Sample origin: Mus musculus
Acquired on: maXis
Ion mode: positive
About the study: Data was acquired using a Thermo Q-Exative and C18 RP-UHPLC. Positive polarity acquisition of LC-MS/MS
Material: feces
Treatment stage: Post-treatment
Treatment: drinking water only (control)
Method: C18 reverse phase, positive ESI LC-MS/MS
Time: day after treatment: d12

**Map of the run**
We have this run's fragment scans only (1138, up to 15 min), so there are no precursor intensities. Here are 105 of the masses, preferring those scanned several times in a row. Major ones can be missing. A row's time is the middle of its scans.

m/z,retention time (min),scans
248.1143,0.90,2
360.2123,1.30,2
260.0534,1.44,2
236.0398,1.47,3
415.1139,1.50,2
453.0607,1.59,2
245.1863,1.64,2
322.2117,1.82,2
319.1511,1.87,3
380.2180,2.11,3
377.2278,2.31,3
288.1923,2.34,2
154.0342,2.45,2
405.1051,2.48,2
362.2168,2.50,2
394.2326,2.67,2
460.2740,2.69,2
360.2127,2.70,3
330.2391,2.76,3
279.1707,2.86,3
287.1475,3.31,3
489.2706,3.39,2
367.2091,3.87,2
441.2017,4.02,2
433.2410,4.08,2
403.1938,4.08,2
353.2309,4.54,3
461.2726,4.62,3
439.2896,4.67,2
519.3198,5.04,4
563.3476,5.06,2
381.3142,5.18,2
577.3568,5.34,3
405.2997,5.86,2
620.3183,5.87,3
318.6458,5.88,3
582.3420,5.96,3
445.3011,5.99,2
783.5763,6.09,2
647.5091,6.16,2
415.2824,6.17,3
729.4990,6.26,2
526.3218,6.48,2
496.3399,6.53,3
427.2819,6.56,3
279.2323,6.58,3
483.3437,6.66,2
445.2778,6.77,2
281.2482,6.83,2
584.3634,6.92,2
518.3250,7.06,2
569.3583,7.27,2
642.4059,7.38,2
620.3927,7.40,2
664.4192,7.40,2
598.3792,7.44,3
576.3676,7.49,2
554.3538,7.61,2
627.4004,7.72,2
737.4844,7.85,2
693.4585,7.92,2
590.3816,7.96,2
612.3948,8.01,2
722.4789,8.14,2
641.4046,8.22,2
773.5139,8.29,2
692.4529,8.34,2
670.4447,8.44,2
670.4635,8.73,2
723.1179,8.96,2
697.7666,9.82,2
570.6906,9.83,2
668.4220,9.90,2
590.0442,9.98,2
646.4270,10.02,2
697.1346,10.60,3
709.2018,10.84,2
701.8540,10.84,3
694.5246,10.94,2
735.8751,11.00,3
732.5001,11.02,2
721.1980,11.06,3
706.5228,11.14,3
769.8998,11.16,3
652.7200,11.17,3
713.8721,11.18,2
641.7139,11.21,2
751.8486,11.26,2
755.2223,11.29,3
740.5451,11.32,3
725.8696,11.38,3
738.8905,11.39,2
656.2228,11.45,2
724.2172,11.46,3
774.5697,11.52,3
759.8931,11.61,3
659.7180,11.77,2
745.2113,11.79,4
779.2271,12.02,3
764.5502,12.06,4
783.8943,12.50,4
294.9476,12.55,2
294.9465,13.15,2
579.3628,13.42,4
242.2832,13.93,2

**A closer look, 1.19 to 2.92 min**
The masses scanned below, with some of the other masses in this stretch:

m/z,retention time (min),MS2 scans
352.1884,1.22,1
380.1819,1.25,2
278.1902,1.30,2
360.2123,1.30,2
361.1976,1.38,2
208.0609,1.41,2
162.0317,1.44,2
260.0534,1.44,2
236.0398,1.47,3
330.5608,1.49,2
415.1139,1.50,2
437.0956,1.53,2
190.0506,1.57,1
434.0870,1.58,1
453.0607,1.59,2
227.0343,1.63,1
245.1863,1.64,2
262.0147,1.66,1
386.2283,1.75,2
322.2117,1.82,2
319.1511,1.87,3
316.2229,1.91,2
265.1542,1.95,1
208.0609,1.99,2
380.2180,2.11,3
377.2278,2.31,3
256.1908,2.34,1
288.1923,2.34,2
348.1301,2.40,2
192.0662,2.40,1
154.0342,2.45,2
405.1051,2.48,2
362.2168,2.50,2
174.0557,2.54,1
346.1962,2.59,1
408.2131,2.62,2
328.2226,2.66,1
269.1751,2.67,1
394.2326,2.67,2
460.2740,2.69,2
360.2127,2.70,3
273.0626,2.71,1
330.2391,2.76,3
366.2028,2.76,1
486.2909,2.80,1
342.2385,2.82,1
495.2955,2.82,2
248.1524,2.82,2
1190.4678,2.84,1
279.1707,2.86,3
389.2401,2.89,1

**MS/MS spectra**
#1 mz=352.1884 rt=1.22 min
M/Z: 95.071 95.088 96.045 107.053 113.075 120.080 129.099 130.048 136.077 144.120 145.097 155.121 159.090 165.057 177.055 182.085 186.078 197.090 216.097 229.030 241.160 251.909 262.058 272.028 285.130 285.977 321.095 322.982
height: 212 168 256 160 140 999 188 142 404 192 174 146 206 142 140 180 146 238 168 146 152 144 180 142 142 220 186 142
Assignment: Ion formula probably C17H26N3O5+. This spectrum alone may not be enough to confirm it.

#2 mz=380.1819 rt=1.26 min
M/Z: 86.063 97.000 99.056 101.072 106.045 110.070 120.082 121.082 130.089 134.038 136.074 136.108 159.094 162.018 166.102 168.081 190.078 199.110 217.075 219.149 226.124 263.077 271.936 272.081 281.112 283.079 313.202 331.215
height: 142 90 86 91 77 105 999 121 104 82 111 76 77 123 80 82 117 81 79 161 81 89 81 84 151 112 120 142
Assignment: Low-mass fragments fit 120.082 C8H10N+, 101.072 C4H9N2O+, 99.056 C4H7N2O+. Commonly read as 120.082 (phenylalanine immonium), though other structures fit. No confident formula. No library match.

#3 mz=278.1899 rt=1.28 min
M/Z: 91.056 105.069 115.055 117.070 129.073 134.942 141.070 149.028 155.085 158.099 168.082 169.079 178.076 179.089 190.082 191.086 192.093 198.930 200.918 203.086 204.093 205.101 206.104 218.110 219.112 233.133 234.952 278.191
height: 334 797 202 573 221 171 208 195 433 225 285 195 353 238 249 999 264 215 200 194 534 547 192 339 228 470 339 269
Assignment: Neutral losses: C2H7N to 233.133. The ion is C20H24N+.

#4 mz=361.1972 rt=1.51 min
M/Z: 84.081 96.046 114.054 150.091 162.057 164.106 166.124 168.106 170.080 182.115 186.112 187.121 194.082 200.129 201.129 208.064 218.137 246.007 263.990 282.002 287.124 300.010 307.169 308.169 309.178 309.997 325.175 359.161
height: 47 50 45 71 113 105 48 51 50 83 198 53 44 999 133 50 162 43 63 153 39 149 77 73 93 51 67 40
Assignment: Assigned ions: 325.175 C16H25N2O5+, 308.169 C13H26NO7+, 200.129 C10H18NO3+, 186.112 C9H16NO3+, 164.106 C10H14NO+, 150.091 C9H12NO+. The ion is C16H29N2O7+.

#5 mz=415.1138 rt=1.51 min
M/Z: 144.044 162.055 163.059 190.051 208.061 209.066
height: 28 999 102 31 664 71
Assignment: Assigned product ions: 208.061 C10H10NO4+, 162.055 C9H8NO2+. The ion is C20H19N2O8+.

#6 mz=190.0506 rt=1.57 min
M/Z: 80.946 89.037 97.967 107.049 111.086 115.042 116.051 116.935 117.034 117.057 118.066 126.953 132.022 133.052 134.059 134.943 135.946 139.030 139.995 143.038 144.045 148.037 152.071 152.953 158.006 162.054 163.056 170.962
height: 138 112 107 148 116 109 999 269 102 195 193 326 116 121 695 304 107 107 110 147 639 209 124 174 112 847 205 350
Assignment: Ion C10H8NO3+, likely [M+H]+ of C10H7NO3; structure open.

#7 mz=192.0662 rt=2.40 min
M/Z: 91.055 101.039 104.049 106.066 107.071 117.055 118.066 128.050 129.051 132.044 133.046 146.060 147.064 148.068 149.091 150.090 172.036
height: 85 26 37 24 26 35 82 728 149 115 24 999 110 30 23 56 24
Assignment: Fragments: 146.060 C9H8NO+, 132.044 C8H6NO+, 128.050 C9H6N+, 91.055 C7H7+. Level 3: C10H9NO3 | [M+H]+ | (2-oxo-2,3-dihydro-1H-indol-3-yl)acetic acid or isomer | c1ccc2c(c1)N=C(O)C2CC(=O)O The spectrum does not separate it from 2-oxo-1,2,3,4-tetrahydroquinoline-4-carboxylic acid (O=C1CC(C(=O)O)c2ccccc2N1).

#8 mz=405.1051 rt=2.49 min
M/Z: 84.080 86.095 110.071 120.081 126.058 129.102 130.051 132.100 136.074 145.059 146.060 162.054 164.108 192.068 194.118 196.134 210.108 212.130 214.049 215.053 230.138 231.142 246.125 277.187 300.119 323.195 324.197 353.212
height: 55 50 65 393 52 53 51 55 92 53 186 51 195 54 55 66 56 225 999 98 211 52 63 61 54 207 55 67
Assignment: Comes out with scan 7, and together they fit one molecule, C10H9NO3, as [M+H]+ there and [2M+Na]+ here. So this ion is probably C20H18N2NaO6+.

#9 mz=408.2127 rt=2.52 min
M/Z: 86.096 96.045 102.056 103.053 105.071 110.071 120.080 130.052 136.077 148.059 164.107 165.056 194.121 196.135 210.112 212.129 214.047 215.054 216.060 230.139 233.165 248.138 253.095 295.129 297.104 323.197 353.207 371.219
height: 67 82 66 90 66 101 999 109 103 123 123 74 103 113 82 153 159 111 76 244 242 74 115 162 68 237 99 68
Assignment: Assigned product ions: 233.165 C14H21N2O+, 230.139 C11H20NO4+, 120.080 C8H10N+. Ion C20H30N3O6+, likely [M+H]+ of C20H29N3O6; structure open.
Structure candidates for C20H29N3O6 [M+H]+, most likely first:
  0.07 Leu-Phe-Glu, CC(C)CC(N)C(=O)NC(Cc1ccccc1)C(=O)NC(CCC(=O)O)C(=O)O
  0.07 Phe-Leu-Glu, CC(C)CC(NC(=O)C(N)Cc1ccccc1)C(=O)NC(CCC(=O)O)C(=O)O
  0.86 none of these

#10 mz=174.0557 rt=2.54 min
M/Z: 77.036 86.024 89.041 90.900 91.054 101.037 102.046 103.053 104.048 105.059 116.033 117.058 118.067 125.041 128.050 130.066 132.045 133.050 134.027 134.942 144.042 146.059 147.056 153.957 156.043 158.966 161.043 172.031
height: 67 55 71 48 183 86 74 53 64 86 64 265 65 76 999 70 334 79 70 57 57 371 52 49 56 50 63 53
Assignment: The ion is C10H8NO2+.

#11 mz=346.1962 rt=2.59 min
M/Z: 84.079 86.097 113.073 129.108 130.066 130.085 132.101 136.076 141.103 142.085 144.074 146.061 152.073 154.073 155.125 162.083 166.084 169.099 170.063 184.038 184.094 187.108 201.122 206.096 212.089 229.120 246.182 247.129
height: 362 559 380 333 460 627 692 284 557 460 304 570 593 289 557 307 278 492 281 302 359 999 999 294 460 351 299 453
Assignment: The ion is C15H28N3O6+.
Structure candidates for C15H27N3O6 [M+H]+, most likely first:
  0.07 Leu-Asp-Val, CC(C)CC(N)C(=O)NC(CC(=O)O)C(=O)NC(C(=O)O)C(C)C
  0.06 Val-Asp-Ile, CCC(C)C(NC(=O)C(CC(=O)O)NC(=O)C(N)C(C)C)C(=O)O
  0.05 Asp-Ile-Val, CCC(C)C(NC(=O)C(N)CC(=O)O)C(=O)NC(C(=O)O)C(C)C
  0.04 Val-Asp-Leu, CC(C)CC(NC(=O)C(CC(=O)O)NC(=O)C(N)C(C)C)C(=O)O
  0.78 none of these

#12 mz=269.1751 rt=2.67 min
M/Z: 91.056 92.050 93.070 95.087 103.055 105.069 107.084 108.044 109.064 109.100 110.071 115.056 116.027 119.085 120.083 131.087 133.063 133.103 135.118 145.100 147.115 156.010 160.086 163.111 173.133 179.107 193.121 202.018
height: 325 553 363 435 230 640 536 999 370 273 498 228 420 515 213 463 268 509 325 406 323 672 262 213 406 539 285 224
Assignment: The ion is C15H25O4+.
Structure candidates for C15H24O4 [M+H]+, most likely first:
  0.06 CC1CCC2C(C)COC3OC4(C)CCC1C32OO4
  0.04 CC1CCC2C(C)(C)OC3OC4(C)CCC1C32OO4
  0.90 none of these

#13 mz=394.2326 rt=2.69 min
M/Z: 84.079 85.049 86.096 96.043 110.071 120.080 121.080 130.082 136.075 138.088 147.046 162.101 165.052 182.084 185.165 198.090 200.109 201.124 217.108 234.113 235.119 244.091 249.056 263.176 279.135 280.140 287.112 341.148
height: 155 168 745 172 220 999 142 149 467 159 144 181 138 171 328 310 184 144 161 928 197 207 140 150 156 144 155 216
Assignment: Low-mass fragments fit 86.096 C5H12N+. Commonly read as 86.096 (leucine or isoleucine immonium), though other structures fit. Formula candidates: C20H32N3O5+, score 0.08. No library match.

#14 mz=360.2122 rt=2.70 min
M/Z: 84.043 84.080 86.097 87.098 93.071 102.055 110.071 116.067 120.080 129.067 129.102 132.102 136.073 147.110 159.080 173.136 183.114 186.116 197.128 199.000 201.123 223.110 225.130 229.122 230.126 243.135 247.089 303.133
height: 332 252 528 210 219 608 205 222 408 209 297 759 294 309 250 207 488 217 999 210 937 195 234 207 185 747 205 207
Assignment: Ion C16H30N3O6+, likely [M+H]+ of C16H29N3O6; structure open. A better scan would help confirm this.

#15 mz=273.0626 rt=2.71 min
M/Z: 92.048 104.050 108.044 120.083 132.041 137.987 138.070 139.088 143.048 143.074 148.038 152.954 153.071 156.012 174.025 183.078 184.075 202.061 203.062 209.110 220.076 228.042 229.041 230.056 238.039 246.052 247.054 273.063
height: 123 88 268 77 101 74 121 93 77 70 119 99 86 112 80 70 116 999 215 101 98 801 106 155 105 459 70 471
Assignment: Neutral losses: HCN to 246.052, HNCO to 230.056, CH3NO to 228.042. Low-mass fragments fit 104.050 C7H6N+. Formula candidates: C12H9N4O4+, score 0.09. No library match.

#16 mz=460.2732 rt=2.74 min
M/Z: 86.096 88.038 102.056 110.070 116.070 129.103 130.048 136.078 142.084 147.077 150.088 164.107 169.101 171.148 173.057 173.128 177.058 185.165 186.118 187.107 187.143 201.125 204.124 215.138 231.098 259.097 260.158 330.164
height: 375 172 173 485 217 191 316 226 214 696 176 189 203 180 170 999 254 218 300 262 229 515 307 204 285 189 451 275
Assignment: Ion formula probably C20H38N5O7+. This spectrum alone may not be enough to confirm it.

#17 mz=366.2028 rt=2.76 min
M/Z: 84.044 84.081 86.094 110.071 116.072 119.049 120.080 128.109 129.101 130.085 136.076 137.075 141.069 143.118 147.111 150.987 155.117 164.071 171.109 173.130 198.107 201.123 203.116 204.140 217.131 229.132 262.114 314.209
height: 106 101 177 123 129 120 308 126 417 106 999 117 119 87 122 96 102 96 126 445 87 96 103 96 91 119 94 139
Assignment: Ion formula probably C18H28N3O5+.
Structure candidates for C18H27N3O5 [M+H]+, most likely first:
  0.04 Tyr-Ile-Ala, CCC(C)C(NC(=O)C(N)Cc1ccc(O)cc1)C(=O)NC(C)C(=O)O
  0.04 Tyr-Ala-Ile, CCC(C)C(NC(=O)C(C)NC(=O)C(N)Cc1ccc(O)cc1)C(=O)O
  0.04 CCC(=O)NC(Cc1ccc(O)cc1)C(=O)NC(CCCCN)C(=O)O (in silico)
  0.03 Tyr-Ala-Leu, CC(C)CC(NC(=O)C(C)NC(=O)C(N)Cc1ccc(O)cc1)C(=O)O
  0.03 Ala-Tyr-Ile, CCC(C)C(NC(=O)C(Cc1ccc(O)cc1)NC(=O)C(C)N)C(=O)O
  0.82 none of these

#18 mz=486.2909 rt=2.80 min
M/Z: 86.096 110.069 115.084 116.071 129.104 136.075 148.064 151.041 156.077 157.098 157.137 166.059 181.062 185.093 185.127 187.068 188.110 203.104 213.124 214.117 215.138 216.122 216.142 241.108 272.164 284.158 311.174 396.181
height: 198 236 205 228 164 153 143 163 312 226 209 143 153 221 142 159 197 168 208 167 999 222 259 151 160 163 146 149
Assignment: Low-mass fragments fit 129.104 C6H13N2O+, 116.071 C5H10NO2+, 86.096 C5H12N+. Commonly read as 86.096 (leucine or isoleucine immonium), though other structures fit. No confident formula. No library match.

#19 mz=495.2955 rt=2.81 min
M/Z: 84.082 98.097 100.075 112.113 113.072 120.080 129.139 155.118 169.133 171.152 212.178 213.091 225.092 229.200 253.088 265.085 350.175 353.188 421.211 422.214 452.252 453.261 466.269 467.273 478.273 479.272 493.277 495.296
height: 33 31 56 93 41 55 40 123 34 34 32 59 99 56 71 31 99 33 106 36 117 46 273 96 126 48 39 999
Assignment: Ion C28H39N4O4+, likely [M+H]+ of C28H38N4O4; structure open.
Structure candidates for C28H38N4O4 [M+H]+, most likely first:
  0.17 O=C1CC2NCCCNCCCCN(CCCN1)C(=O)CCc1ccc(O)c(c1)Oc1ccc2cc1 (in silico)
  0.83 none of these

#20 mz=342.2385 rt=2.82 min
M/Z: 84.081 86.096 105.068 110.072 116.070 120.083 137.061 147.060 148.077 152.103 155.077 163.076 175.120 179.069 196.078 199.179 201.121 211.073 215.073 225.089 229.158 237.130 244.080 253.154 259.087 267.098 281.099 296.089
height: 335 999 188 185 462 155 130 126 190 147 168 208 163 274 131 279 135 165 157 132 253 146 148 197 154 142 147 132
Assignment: Ion formula probably C17H32N3O4+. A better scan would help confirm this.

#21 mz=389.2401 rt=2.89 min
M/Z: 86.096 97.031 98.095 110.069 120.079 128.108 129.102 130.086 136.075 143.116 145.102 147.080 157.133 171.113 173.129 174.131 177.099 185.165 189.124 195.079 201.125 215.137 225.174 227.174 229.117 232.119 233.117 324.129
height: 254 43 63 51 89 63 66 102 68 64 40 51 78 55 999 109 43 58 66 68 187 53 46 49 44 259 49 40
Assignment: Ion formula probably C17H33N4O6+.
Structure candidates for C17H32N4O6 [M+H]+, most likely first:
  0.10 CCC(C)C(NC(=O)C(N)CO)C(=O)NC(C(=O)NC(C)C(=O)O)C(C)C
  0.90 none of these

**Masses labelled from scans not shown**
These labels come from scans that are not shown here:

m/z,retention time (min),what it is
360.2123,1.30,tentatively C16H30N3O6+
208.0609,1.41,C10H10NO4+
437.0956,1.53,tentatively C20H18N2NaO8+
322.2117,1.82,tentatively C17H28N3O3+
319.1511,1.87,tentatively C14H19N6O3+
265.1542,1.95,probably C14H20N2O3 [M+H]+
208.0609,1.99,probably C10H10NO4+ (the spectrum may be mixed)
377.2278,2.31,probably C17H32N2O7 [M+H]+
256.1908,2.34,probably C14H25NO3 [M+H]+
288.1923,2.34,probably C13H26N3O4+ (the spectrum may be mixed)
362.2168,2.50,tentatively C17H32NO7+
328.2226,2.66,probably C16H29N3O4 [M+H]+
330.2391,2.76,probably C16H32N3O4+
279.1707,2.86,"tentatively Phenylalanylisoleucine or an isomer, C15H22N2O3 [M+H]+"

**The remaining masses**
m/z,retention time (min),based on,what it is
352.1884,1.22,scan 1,tentatively C17H26N3O5+
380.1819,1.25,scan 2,unknown
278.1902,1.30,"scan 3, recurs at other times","probably C20H24N+ (perhaps background, or a peak's tail)"
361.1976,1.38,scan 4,C16H29N2O7+
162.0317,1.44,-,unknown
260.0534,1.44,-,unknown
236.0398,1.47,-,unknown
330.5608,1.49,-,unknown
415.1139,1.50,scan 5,C20H19N2O8+
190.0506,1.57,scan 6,probably C10H7NO3 [M+H]+
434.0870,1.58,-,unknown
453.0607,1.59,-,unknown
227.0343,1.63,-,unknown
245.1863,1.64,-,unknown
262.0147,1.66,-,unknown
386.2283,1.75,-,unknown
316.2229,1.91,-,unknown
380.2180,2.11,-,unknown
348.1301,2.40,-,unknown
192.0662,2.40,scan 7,"tentatively (2-oxo-2,3-dihydro-1H-indol-3-yl)acetic acid or an isomer, C10H9NO3 [M+H]+"
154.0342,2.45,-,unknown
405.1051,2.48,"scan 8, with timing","probably [2M+Na]+ of the molecule that gives 192.0662 (tentatively (2-oxo-2,3-dihydro-1H-indol-3-yl)acetic acid or an isomer)"
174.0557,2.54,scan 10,C10H8NO2+
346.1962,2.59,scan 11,C15H28N3O6+
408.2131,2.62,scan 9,probably C20H29N3O6 [M+H]+
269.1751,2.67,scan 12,C15H25O4+
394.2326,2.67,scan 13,unknown
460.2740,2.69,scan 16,tentatively C20H38N5O7+
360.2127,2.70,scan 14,probably C16H29N3O6 [M+H]+
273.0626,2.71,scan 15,unknown
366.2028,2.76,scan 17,tentatively C18H28N3O5+
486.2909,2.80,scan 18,unknown
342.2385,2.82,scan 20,tentatively C17H32N3O4+
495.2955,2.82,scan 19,probably C28H38N4O4 [M+H]+
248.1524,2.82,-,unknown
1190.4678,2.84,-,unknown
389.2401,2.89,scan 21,tentatively C17H33N4O6+

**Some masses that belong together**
- At 2.40 min, 2 masses probably come from one molecule, tentatively (2-oxo-2,3-dihydro-1H-indol-3-yl)acetic acid or an isomer (C10H9NO3): 192.0662 [M+H]+ and 405.1051 [2M+Na]+.